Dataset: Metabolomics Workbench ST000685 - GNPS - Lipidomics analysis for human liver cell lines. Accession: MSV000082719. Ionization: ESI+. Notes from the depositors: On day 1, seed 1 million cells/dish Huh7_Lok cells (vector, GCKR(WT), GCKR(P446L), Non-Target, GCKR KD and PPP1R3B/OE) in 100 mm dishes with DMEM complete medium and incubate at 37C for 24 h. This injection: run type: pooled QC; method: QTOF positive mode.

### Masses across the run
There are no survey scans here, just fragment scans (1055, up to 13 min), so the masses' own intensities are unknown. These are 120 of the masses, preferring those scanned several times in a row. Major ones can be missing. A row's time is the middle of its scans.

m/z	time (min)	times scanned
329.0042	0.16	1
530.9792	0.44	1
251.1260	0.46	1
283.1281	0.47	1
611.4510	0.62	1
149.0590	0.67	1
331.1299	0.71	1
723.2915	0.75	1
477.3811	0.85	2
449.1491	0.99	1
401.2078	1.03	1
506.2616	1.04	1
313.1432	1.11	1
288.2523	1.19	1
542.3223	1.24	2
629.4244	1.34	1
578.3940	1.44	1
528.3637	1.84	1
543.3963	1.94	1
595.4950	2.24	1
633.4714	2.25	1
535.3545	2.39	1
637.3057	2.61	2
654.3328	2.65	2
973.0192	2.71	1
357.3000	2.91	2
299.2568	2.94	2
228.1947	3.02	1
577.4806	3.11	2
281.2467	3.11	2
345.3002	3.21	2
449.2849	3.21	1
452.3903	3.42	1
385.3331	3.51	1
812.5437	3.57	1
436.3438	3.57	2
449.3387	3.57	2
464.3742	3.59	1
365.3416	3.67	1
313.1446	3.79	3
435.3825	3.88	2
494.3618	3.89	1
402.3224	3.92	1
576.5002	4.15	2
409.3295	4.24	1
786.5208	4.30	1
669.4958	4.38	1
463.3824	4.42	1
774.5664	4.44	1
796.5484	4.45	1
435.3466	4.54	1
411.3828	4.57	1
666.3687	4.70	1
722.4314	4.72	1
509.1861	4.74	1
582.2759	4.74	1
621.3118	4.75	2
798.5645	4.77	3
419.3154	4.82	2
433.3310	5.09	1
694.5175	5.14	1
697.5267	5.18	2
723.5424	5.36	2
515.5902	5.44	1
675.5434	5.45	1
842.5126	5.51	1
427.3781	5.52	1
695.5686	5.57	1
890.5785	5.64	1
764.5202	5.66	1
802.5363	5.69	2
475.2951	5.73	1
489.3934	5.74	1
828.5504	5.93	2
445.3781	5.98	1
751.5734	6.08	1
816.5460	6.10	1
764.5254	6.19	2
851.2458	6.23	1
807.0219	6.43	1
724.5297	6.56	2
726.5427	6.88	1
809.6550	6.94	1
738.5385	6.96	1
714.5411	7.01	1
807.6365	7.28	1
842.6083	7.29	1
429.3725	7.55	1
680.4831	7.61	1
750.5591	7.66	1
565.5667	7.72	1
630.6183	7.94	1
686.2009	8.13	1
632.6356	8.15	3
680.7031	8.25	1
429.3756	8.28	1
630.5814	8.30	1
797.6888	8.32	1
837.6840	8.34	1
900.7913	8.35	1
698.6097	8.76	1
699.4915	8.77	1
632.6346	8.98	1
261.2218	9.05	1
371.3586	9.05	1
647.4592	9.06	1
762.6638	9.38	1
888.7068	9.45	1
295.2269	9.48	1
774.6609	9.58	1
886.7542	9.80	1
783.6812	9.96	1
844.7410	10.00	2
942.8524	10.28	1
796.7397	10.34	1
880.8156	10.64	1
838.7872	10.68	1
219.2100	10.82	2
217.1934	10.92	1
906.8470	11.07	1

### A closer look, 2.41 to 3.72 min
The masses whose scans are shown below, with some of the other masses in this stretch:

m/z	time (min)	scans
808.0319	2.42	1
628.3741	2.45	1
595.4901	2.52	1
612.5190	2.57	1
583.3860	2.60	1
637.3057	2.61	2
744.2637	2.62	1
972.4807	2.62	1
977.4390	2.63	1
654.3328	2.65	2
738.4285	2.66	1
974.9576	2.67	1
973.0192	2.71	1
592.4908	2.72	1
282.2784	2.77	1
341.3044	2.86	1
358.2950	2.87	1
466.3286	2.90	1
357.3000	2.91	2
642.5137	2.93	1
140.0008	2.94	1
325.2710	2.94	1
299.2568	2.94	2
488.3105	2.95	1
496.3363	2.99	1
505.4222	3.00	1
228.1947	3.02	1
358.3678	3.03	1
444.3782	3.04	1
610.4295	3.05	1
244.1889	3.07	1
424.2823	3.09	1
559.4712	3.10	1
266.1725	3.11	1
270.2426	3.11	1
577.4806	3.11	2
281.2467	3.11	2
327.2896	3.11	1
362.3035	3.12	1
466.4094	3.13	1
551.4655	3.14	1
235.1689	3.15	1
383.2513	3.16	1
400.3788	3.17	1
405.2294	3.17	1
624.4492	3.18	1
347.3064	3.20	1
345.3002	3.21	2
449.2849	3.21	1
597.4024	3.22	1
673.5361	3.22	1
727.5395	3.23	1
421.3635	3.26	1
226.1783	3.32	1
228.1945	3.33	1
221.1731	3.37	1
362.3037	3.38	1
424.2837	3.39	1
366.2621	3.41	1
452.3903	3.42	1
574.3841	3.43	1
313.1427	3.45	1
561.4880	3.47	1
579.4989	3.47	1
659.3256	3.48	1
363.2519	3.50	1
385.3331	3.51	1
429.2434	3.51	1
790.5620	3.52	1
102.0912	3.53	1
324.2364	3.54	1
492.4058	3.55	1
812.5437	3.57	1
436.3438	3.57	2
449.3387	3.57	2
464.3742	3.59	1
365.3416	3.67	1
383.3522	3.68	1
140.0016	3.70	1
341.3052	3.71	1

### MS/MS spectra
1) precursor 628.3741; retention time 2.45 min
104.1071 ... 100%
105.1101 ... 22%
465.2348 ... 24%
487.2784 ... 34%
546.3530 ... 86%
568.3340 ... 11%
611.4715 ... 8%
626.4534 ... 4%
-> [M+H]+ of C38H49N3O5; best candidate, uncertain: Bemotrizinol, CCCCC(CC)COc1ccc(-c2nc(-c3ccc(OC)cc3)nc(-c3ccc(OCC(CC)CCCC)cc3O)n2)c(O)c1.
Peak formulas, by exact mass: m/z 104.1071 C5H14NO+ | m/z 465.2348 C27H33N2O5+ | m/z 487.2784 C30H37N3O3+• | m/z 546.3530 C35H48NO4+ loss of C3H2N2O

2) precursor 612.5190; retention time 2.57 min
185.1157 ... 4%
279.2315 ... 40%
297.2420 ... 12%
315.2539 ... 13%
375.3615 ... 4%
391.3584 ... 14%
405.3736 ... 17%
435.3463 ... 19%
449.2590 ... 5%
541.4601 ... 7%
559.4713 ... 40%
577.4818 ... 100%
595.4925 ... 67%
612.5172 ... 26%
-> C36H70NO6+; most likely C36H66O6 as [M+NH4]+. No structure assigned.
Peak formulas, by exact mass: m/z 185.1157 C10H17O3+ | m/z 279.2315 C18H31O2+ | m/z 297.2420 C18H33O3+ | m/z 315.2539 C18H35O4+ | m/z 375.3615 C26H47O+ | m/z 391.3584 C26H47O2+ | m/z 405.3736 C27H49O2+ | m/z 541.4601 C36H61O3+ | m/z 559.4713 C36H63O4+ loss of 2 H2O + NH3 | m/z 577.4818 C36H65O5+ loss of H2O + NH3 | m/z 595.4925 C36H67O6+ loss of NH3 | m/z 612.5172 C36H70NO6+ (precursor)

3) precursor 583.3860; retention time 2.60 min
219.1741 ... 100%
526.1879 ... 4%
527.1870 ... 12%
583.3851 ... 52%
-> Candidate ion formulas, none certain: C32H55O9+, score 0.25; C33H51N4O5+, score 0.12. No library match.

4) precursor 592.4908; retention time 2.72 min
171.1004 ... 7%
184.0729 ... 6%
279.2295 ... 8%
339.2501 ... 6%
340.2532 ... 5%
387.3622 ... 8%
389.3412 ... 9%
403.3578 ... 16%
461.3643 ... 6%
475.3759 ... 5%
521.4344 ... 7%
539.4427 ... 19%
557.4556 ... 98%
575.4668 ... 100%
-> C36H66NO5+; most likely C36H62O5 as [M+NH4]+. No structure assigned.
Peak formulas, by exact mass: m/z 171.1004 C9H15O3+ | m/z 279.2295 C18H31O2+ | m/z 339.2501 C20H35O4+ | m/z 387.3622 C27H47O+ | m/z 389.3412 C26H45O2+ | m/z 403.3578 C27H47O2+ | m/z 461.3643 C29H49O4+ | m/z 475.3759 C30H51O4+ | m/z 521.4344 C36H57O2+ | m/z 539.4427 C36H59O3+ loss of 2 H2O + NH3 | m/z 557.4556 C36H61O4+ loss of H2O + NH3 | m/z 575.4668 C36H63O5+ loss of NH3

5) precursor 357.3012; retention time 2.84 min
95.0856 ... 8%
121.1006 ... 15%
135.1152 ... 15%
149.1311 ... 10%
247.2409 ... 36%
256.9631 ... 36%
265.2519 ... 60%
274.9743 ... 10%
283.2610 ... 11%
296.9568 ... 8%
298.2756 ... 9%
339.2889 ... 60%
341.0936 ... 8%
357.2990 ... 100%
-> [M+H]+ of C21H40O4. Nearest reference: MG 18:1; the fit is partial. The chain is known only by its carbons and double bonds.
Peak formulas, by exact mass: m/z 95.0856 C7H11+ | m/z 121.1006 C9H13+ | m/z 149.1311 C11H17+ | m/z 247.2409 C18H31+ | m/z 265.2519 C18H33O+ loss of C3H8O3 | m/z 283.2610 C18H35O2+ loss of C3H6O2 | m/z 339.2889 C21H39O3+ loss of H2O | m/z 357.2990 C21H41O4+ (precursor)

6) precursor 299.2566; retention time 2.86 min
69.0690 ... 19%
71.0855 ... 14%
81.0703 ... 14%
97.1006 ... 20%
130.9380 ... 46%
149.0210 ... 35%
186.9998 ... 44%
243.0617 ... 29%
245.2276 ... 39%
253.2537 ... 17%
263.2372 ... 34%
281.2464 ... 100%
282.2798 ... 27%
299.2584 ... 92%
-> C18H35O3+; most likely C18H34O3 as [M+H]+. No structure assigned. Class: Fatty Acyls.
Chance of each structure for C18H34O3 [M+H]+: 10-Oxooctadecanoic acid, CCCCCCCCC(=O)CCCCCCCCC(=O)O, p=16% | FA 18:1+1O, CCCCCCCCC1OC1CCCCCCCC(=O)O, p=7% | 9-Oxooctadecanoic acid, CCCCCCCCCC(=O)CCCCCCCC(=O)O, p=4% | 8-oxo-octadecanoic acid, CCCCCCCCCCC(=O)CCCCCCC(=O)O, p=4% | none of these, p=69%
Peak formulas, by exact mass: m/z 69.0690 C5H9+ | m/z 71.0855 C5H11+ | m/z 81.0703 C6H9+ | m/z 97.1006 C7H13+ | m/z 245.2276 C18H29+ loss of 3 H2O | m/z 253.2537 C17H33O+ loss of CH2O2 | m/z 263.2372 C18H31O+ loss of 2 H2O | m/z 281.2464 C18H33O2+ loss of H2O | m/z 299.2584 C18H35O3+ (precursor)

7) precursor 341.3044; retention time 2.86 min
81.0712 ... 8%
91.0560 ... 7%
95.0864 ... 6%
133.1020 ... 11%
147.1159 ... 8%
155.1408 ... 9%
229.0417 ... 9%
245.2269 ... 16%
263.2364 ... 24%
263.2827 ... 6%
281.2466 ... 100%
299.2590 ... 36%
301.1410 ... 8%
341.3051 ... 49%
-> C21H41O3+; most likely C21H40O3 as [M+H]+. No structure assigned.
Peak formulas, by exact mass: m/z 95.0864 C7H11+ | m/z 133.1020 C10H13+ | m/z 147.1159 C11H15+ | m/z 245.2269 C18H29+ | m/z 263.2364 C18H31O+ | m/z 281.2466 C18H33O2+ loss of C3H8O | m/z 299.2590 C18H35O3+ loss of C3H6 | m/z 341.3051 C21H41O3+ (precursor)

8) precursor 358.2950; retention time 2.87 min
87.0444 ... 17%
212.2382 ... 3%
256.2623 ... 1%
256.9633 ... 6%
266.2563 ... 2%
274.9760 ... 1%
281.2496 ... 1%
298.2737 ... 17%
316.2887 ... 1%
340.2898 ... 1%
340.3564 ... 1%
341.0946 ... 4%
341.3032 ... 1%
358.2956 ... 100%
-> Ion formula C20H40NO4+; adduct and structure open.
Peak formulas, by exact mass: m/z 87.0444 C4H7O2+ | m/z 212.2382 C14H30N+ | m/z 256.2623 C16H34NO+ | m/z 298.2737 C18H36NO2+ loss of C2H4O2 | m/z 358.2956 C20H40NO4+ (precursor)

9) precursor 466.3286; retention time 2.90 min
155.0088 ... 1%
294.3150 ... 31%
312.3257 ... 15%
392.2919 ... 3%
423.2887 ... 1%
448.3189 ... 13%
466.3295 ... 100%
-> C23H49NO6P+; most likely C23H48NO6P as [M+H]+. No structure assigned. Class: Glycerophospholipids.
Peak formulas, by exact mass: m/z 294.3150 C20H40N+ | m/z 312.3257 C20H42NO+ | m/z 392.2919 C20H43NO4P+ loss of C3H6O2 | m/z 423.2887 C21H44O6P+ loss of C2H5N | m/z 448.3189 C23H47NO5P+ loss of H2O | m/z 466.3295 C23H49NO6P+ (precursor)

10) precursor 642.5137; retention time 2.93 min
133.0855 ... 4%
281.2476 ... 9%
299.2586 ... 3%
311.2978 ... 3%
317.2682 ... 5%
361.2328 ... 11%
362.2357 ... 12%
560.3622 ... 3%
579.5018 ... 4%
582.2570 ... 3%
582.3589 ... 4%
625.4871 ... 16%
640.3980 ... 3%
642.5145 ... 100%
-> Precursor loses NH3 to 625.4871. No confident formula. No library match.

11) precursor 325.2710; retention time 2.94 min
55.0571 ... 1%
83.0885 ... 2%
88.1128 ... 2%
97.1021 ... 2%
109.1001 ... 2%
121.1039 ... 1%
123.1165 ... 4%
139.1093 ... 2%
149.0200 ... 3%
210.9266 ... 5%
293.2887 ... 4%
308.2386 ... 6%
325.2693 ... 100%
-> Small ions: 123.1165 C9H15+, 97.1021 C7H13+, 88.1128 C5H14N+. No confident formula. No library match.

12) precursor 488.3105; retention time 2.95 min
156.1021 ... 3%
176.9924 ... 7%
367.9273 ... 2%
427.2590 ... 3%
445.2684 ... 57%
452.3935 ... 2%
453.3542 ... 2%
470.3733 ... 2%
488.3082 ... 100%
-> Elutes with scan 9, and together they fit one molecule, C23H48NO6P, as [M+H]+ there and [M+Na]+ here. The ion is then C23H48NNaO6P+.
Peak formulas, by exact mass: m/z 156.1021 C8H14NO2+ | m/z 176.9924 C3H7NaO5P+ | m/z 427.2590 C21H41NaO5P+ loss of C2H7NO | m/z 445.2684 C21H43NaO6P+ loss of C2H5N | m/z 488.3082 C23H48NNaO6P+ (precursor)

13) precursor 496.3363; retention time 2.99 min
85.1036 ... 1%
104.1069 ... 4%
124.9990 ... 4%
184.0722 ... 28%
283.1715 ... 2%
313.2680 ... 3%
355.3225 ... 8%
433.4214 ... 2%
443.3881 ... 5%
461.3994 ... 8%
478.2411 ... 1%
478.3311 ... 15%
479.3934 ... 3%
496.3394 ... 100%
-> Ion formula C24H51NO7P+; adduct and structure open. Class: Glycerophospholipids.
Peak formulas, by exact mass: m/z 104.1069 C5H14NO+ | m/z 124.9990 C2H6O4P+ | m/z 184.0722 C5H15NO4P+ | m/z 355.3225 C22H43O3+ | m/z 478.3311 C24H49NO6P+ loss of H2O | m/z 496.3394 C24H51NO7P+ (precursor)

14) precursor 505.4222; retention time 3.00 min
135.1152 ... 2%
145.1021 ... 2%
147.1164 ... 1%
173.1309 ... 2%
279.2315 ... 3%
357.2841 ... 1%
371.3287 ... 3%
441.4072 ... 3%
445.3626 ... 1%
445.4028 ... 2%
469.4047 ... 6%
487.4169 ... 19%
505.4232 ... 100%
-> Precursor loses CH2O2 + H2O to 441.4072. Small ions: 147.1164 C11H15+, 145.1021 C11H13+. Candidate ion formulas, none certain: C32H57O4+, score 0.40. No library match.

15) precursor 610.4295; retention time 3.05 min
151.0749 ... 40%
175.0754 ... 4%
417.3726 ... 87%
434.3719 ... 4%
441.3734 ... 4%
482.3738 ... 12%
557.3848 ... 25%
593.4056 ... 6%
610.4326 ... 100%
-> C34H60NO8+; most likely C34H56O8 as [M+NH4]+. No structure assigned. Class: Prenol lipids.
Chance of each structure for C34H56O8 [M+NH4]+: Cc1c(OC2OC(C(=O)O)C(O)C(O)C2O)cc2c(c1C)OC(C)(CCCC(C)CCCC(C)CCCC(C)C)CC2 (in silico), p=19% | none of these, p=81%
Peak formulas, by exact mass: m/z 151.0749 C9H11O2+ | m/z 175.0754 C11H11O2+ | m/z 417.3726 C28H49O2+ | m/z 441.3734 C30H49O2+ | m/z 482.3738 C32H50O3+• | m/z 557.3848 C34H53O6+ loss of 2 H2O + NH3 | m/z 593.4056 C34H57O8+ loss of NH3 | m/z 610.4326 C34H60NO8+ (precursor)

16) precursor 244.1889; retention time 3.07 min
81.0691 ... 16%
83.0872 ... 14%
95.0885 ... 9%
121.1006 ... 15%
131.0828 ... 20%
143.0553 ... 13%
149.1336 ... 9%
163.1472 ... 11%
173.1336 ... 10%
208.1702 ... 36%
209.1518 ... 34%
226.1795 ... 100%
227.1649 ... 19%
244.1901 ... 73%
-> C13H26NO3+; most likely C13H25NO3 as [M+H]+. No structure assigned.
Peak formulas, by exact mass: m/z 81.0691 C6H9+ | m/z 121.1006 C9H13+ | m/z 163.1472 C12H19+ | m/z 208.1702 C13H22NO+ loss of 2 H2O | m/z 209.1518 C13H21O2+ loss of H2O + NH3 | m/z 226.1795 C13H24NO2+ loss of H2O | m/z 227.1649 C13H23O3+ loss of NH3 | m/z 244.1901 C13H26NO3+ (precursor)

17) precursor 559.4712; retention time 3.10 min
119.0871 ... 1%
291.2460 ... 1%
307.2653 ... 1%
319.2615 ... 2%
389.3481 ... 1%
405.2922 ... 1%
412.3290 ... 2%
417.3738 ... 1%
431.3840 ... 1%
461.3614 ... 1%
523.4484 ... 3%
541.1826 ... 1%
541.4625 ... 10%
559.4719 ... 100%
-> Ion formula probably C36H63O4+. A better scan would help confirm this.
Peak formulas, by exact mass: m/z 319.2615 C21H35O2+ | m/z 417.3738 C28H49O2+ | m/z 461.3614 C29H49O4+ loss of C7H14 | m/z 523.4484 C36H59O2+ loss of 2 H2O | m/z 541.4625 C36H61O3+ loss of H2O | m/z 559.4719 C36H63O4+ (precursor)

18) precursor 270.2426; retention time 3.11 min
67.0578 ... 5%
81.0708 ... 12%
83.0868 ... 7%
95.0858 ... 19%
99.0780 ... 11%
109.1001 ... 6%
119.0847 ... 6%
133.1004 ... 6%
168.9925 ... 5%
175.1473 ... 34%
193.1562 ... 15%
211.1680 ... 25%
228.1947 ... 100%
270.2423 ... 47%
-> Ion formula C16H32NO2+; adduct and structure open.
Peak formulas, by exact mass: m/z 81.0708 C6H9+ | m/z 95.0858 C7H11+ | m/z 109.1001 C8H13+ | m/z 119.0847 C9H11+ | m/z 133.1004 C10H13+ | m/z 175.1473 C13H19+ | m/z 211.1680 C13H23O2+ loss of C3H9N | m/z 228.1947 C13H26NO2+ loss of C3H6 | m/z 270.2423 C16H32NO2+ (precursor)

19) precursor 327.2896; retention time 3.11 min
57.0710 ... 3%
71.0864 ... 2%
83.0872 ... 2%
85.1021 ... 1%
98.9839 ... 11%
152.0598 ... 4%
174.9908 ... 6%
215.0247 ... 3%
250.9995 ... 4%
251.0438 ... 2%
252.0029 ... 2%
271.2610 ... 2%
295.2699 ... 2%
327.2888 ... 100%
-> Ion formula C20H39O3+; adduct and structure open. This ion alone may not settle the call.

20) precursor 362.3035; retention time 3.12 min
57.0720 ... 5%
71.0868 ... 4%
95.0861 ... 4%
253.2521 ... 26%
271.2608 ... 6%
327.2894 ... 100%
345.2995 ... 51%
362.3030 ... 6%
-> Ion formula probably C21H41NNaO2+. This ion alone may not settle the call.
Peak formulas, by exact mass: m/z 253.2521 C17H33O+ | m/z 271.2608 C17H35O2+ loss of C4H6NNa | m/z 362.3030 C21H41NNaO2+ (precursor)

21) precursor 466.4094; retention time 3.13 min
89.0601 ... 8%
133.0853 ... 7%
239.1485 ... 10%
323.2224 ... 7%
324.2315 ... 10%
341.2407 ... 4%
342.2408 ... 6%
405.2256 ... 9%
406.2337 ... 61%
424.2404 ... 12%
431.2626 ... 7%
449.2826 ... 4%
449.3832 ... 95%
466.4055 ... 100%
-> Precursor loses NH3 to 449.3832. Small ions: 89.0601 C4H9O2+. No confident formula. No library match.

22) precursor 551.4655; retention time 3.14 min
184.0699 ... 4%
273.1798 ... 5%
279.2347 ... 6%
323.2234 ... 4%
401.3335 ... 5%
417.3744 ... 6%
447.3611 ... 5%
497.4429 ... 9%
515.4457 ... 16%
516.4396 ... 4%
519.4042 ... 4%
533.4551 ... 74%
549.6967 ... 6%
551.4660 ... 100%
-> Precursor loses H2O to 533.4551, 2 H2O to 515.4457. No confident formula. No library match.

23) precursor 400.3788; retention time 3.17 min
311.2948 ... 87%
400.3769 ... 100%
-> Ion formula probably C24H50NO3+. A better scan would help confirm this.
Peak formulas, by exact mass: m/z 311.2948 C20H39O2+ loss of C4H11NO | m/z 400.3769 C24H50NO3+ (precursor)

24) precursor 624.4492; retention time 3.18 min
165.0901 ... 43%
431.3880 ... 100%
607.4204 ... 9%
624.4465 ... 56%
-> C35H62NO8+; most likely C35H58O8 as [M+NH4]+. No structure assigned.
Chance of each structure for C35H58O8 [M+NH4]+: Cc1c(C)c2c(c(C)c1OC1OC(C(=O)O)C(O)C(O)C1O)CCC(C)(CCCC(C)CCCC(C)CCCC(C)C)O2 (in silico), p=23% | none of these, p=77%
Peak formulas, by exact mass: m/z 165.0901 C10H13O2+ | m/z 431.3880 C29H51O2+ | m/z 607.4204 C35H59O8+ loss of NH3 | m/z 624.4465 C35H62NO8+ (precursor)

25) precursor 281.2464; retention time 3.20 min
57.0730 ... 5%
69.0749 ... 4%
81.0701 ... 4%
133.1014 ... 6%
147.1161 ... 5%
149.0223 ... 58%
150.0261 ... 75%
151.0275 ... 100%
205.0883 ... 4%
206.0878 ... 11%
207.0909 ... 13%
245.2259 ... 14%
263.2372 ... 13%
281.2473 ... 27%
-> Precursor loses 2 H2O to 245.2259. No confident formula. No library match.

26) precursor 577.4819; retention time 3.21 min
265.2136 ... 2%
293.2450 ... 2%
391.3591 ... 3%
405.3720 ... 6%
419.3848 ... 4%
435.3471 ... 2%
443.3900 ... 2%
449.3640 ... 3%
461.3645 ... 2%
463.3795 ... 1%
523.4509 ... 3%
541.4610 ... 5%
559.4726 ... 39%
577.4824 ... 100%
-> Ion formula probably C36H65O5+.
Peak formulas, by exact mass: m/z 391.3591 C26H47O2+ | m/z 405.3720 C27H49O2+ | m/z 419.3848 C28H51O2+ | m/z 435.3471 C27H47O4+ | m/z 443.3900 C30H51O2+ | m/z 449.3640 C28H49O4+ | m/z 523.4509 C36H59O2+ loss of 3 H2O | m/z 541.4610 C36H61O3+ loss of 2 H2O | m/z 559.4726 C36H63O4+ loss of H2O | m/z 577.4824 C36H65O5+ (precursor)

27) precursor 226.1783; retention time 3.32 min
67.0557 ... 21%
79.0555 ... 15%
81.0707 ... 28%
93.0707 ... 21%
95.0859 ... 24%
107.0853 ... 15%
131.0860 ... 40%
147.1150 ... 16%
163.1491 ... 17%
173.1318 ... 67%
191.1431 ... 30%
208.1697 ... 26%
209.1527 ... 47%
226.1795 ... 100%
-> Ion formula C13H24NO2+; adduct and structure open.
Peak formulas, by exact mass: m/z 81.0707 C6H9+ | m/z 93.0707 C7H9+ | m/z 95.0859 C7H11+ | m/z 107.0853 C8H11+ | m/z 131.0860 C10H11+ | m/z 163.1491 C12H19+ loss of CH5NO2 | m/z 173.1318 C13H17+ loss of 2 H2O + NH3 | m/z 191.1431 C13H19O+ loss of H2O + NH3 | m/z 208.1697 C13H22NO+ loss of H2O | m/z 209.1527 C13H21O2+ loss of NH3 | m/z 226.1795 C13H24NO2+ (precursor)

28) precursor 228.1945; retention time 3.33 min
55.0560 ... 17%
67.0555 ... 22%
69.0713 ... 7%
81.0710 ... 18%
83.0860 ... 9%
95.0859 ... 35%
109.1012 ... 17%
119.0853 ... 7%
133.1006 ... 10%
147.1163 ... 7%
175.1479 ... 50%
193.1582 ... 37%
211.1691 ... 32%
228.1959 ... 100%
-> Ion formula C13H26NO2+; adduct and structure open. Class: Fatty Acyls.
Peak formulas, by exact mass: m/z 83.0860 C6H11+ | m/z 95.0859 C7H11+ | m/z 109.1012 C8H13+ | m/z 119.0853 C9H11+ | m/z 133.1006 C10H13+ | m/z 147.1163 C11H15+ | m/z 175.1479 C13H19+ loss of 2 H2O + NH3 | m/z 193.1582 C13H21O+ loss of H2O + NH3 | m/z 211.1691 C13H23O2+ loss of NH3 | m/z 228.1959 C13H26NO2+ (precursor)

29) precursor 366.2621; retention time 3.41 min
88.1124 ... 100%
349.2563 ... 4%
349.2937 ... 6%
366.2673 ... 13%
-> Ion formula probably C21H36NO4+.
Peak formulas, by exact mass: m/z 88.1124 C5H14N+ | m/z 366.2673 C21H36NO4+ (precursor)

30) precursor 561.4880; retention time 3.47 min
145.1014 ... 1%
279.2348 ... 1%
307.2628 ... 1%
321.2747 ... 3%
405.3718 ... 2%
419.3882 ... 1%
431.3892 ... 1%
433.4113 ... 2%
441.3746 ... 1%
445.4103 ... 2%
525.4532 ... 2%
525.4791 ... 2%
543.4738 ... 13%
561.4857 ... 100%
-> Ion formula probably C36H65O4+.
Peak formulas, by exact mass: m/z 145.1014 C11H13+ | m/z 307.2628 C20H35O2+ | m/z 405.3718 C27H49O2+ | m/z 419.3882 C28H51O2+ | m/z 431.3892 C29H51O2+ | m/z 543.4738 C36H63O3+ loss of H2O | m/z 561.4857 C36H65O4+ (precursor)

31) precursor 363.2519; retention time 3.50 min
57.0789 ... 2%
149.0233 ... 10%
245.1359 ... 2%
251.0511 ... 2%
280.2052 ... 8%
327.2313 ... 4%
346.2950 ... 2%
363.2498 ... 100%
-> Ion formula C20H36NaO4+; adduct and structure open. A better scan would help confirm this.

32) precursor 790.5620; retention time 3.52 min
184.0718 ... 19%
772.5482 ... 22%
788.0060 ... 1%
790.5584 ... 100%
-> Ion formula C42H81NO10P+; adduct and structure open. Class: Glycerophospholipids.
Peak formulas, by exact mass: m/z 184.0718 C5H15NO4P+ | m/z 772.5482 C42H79NO9P+ loss of H2O | m/z 790.5584 C42H81NO10P+ (precursor)

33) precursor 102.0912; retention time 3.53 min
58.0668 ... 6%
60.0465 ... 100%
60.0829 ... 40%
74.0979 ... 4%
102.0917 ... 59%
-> Ion formula probably C5H12NO+.

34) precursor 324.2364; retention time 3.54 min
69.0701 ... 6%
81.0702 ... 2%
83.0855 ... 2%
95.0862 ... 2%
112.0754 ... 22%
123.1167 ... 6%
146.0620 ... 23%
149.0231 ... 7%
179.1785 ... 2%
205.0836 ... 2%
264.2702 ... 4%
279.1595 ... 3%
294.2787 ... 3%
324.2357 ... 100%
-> Candidate ion formulas, none certain: C19H34NOS+, score 0.52. If right, neutral C19H33NOS, [M+H]+. Under C19H34NOS+: peaks explained: 179.1785 C13H23+, 146.0620 C6H12NOS+, 123.1167 C9H15+, 112.0754 C6H10NO+, 95.0862 C7H11+, 83.0855 C6H11+, 81.0702 C6H9+, 69.0701 C5H9+. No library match.

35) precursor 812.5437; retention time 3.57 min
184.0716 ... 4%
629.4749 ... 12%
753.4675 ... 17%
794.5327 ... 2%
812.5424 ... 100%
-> Ion formula probably C42H80NNaO10P+. This ion alone may not settle the call.
Peak formulas, by exact mass: m/z 753.4675 C39H71NaO10P+ loss of C3H9N | m/z 794.5327 C42H78NNaO9P+ loss of H2O | m/z 812.5424 C42H80NNaO10P+ (precursor)

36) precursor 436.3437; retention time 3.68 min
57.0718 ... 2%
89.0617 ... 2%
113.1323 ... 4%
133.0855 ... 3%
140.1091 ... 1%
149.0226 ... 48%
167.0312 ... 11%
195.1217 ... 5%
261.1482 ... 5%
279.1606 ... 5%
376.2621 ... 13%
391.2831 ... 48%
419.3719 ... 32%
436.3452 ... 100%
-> C26H46NO4+; most likely C26H42O4 as [M+NH4]+. No structure assigned. Class: Benzene and substituted derivatives.
Peak formulas, by exact mass: m/z 113.1323 C8H17+ | m/z 149.0226 C8H5O3+ | m/z 279.1606 C16H23O4+ | m/z 376.2621 C23H36O4+• | m/z 391.2831 C24H39O4+ loss of C2H7N | m/z 436.3452 C26H46NO4+ (precursor)

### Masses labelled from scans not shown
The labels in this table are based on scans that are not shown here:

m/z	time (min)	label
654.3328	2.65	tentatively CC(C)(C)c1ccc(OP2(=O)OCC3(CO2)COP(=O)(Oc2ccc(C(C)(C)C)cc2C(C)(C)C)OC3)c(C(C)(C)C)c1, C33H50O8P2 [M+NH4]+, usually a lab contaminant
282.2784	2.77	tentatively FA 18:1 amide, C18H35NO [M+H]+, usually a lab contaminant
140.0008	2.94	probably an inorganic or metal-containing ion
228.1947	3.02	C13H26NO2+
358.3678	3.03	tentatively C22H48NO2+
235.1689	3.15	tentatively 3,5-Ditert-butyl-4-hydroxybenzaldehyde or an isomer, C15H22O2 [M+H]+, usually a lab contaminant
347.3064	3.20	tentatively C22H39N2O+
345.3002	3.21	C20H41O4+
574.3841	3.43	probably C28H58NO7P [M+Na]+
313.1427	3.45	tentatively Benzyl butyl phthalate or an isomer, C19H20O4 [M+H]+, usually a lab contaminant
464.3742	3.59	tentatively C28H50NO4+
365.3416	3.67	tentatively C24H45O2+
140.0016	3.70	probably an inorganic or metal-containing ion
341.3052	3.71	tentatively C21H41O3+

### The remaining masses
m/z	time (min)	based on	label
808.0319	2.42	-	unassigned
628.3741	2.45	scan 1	tentatively Bemotrizinol, C38H49N3O5 [M+H]+, usually a lab contaminant
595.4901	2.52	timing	probably [M+H]+ of the molecule that gives 612.5190 (C36H66O6)
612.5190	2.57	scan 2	probably C36H66O6 [M+NH4]+
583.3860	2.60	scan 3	unassigned
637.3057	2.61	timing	probably [M+H]+ of the molecule that gives 654.3328 (C33H50O8P2), usually a lab contaminant
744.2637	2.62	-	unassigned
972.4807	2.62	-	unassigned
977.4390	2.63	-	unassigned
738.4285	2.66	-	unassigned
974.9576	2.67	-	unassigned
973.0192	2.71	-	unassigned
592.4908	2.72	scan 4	probably C36H62O5 [M+NH4]+
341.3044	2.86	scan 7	probably C21H40O3 [M+H]+
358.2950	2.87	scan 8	C20H40NO4+
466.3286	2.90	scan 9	probably C23H48NO6P [M+H]+
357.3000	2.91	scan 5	tentatively MG 18:1 or an isomer, C21H40O4 [M+H]+
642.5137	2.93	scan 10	unassigned
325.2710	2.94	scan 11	unassigned
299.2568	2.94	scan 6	probably C18H34O3 [M+H]+
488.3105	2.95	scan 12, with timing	probably [M+Na]+ of the molecule that gives 466.3286 (C23H48NO6P)
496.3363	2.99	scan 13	C24H51NO7P+
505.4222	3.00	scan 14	unassigned
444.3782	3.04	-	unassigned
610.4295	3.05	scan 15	probably C34H56O8 [M+NH4]+
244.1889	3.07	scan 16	probably C13H25NO3 [M+H]+
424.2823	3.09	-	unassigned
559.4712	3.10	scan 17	tentatively C36H63O4+
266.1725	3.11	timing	probably [M+Na]+ of the molecule that gives 244.1889 (C13H25NO3)
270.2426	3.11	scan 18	C16H32NO2+
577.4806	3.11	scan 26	tentatively C36H65O5+
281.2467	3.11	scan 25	unassigned
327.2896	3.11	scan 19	probably C20H39O3+
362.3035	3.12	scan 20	tentatively C21H41NNaO2+
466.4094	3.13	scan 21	unassigned
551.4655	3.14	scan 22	unassigned
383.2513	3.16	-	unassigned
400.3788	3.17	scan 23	tentatively C24H50NO3+
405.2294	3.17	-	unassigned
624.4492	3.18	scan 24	probably C35H58O8 [M+NH4]+
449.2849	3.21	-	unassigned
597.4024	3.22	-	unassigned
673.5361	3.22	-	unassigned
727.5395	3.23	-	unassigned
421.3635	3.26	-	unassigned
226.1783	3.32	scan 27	C13H24NO2+
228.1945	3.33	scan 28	C13H26NO2+
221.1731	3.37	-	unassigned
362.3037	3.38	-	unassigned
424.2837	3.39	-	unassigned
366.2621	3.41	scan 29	tentatively C21H36NO4+
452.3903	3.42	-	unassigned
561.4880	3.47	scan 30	tentatively C36H65O4+
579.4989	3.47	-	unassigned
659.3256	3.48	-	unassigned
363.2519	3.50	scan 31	probably C20H36NaO4+
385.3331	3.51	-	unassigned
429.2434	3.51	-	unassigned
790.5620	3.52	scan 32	C42H81NO10P+
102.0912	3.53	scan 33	tentatively C5H12NO+
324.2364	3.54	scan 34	unassigned
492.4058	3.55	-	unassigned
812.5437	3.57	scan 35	tentatively C42H80NNaO10P+
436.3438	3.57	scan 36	probably C26H42O4 [M+NH4]+
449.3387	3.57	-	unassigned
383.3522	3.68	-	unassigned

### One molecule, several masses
- At 2.57 min, 2 masses probably come from one molecule, C36H66O6: 612.5190 [M+NH4]+ and 595.4901 [M+H]+.
- At 2.65 min, 2 masses probably come from one molecule, tentatively CC(C)(C)c1ccc(OP2(=O)OCC3(CO2)COP(=O)(Oc2ccc(C(C)(C)C)cc2C(C)(C)C)OC3)c(C(C)(C)C)c1 (C33H50O8P2), usually a lab contaminant: 654.3328 [M+NH4]+ and 637.3057 [M+H]+.
- At 2.90 min, 2 masses probably come from one molecule, C23H48NO6P: 466.3286 [M+H]+ and 488.3105 [M+Na]+.
- At 3.07 min, 2 masses probably come from one molecule, C13H25NO3: 244.1889 [M+H]+ and 266.1725 [M+Na]+.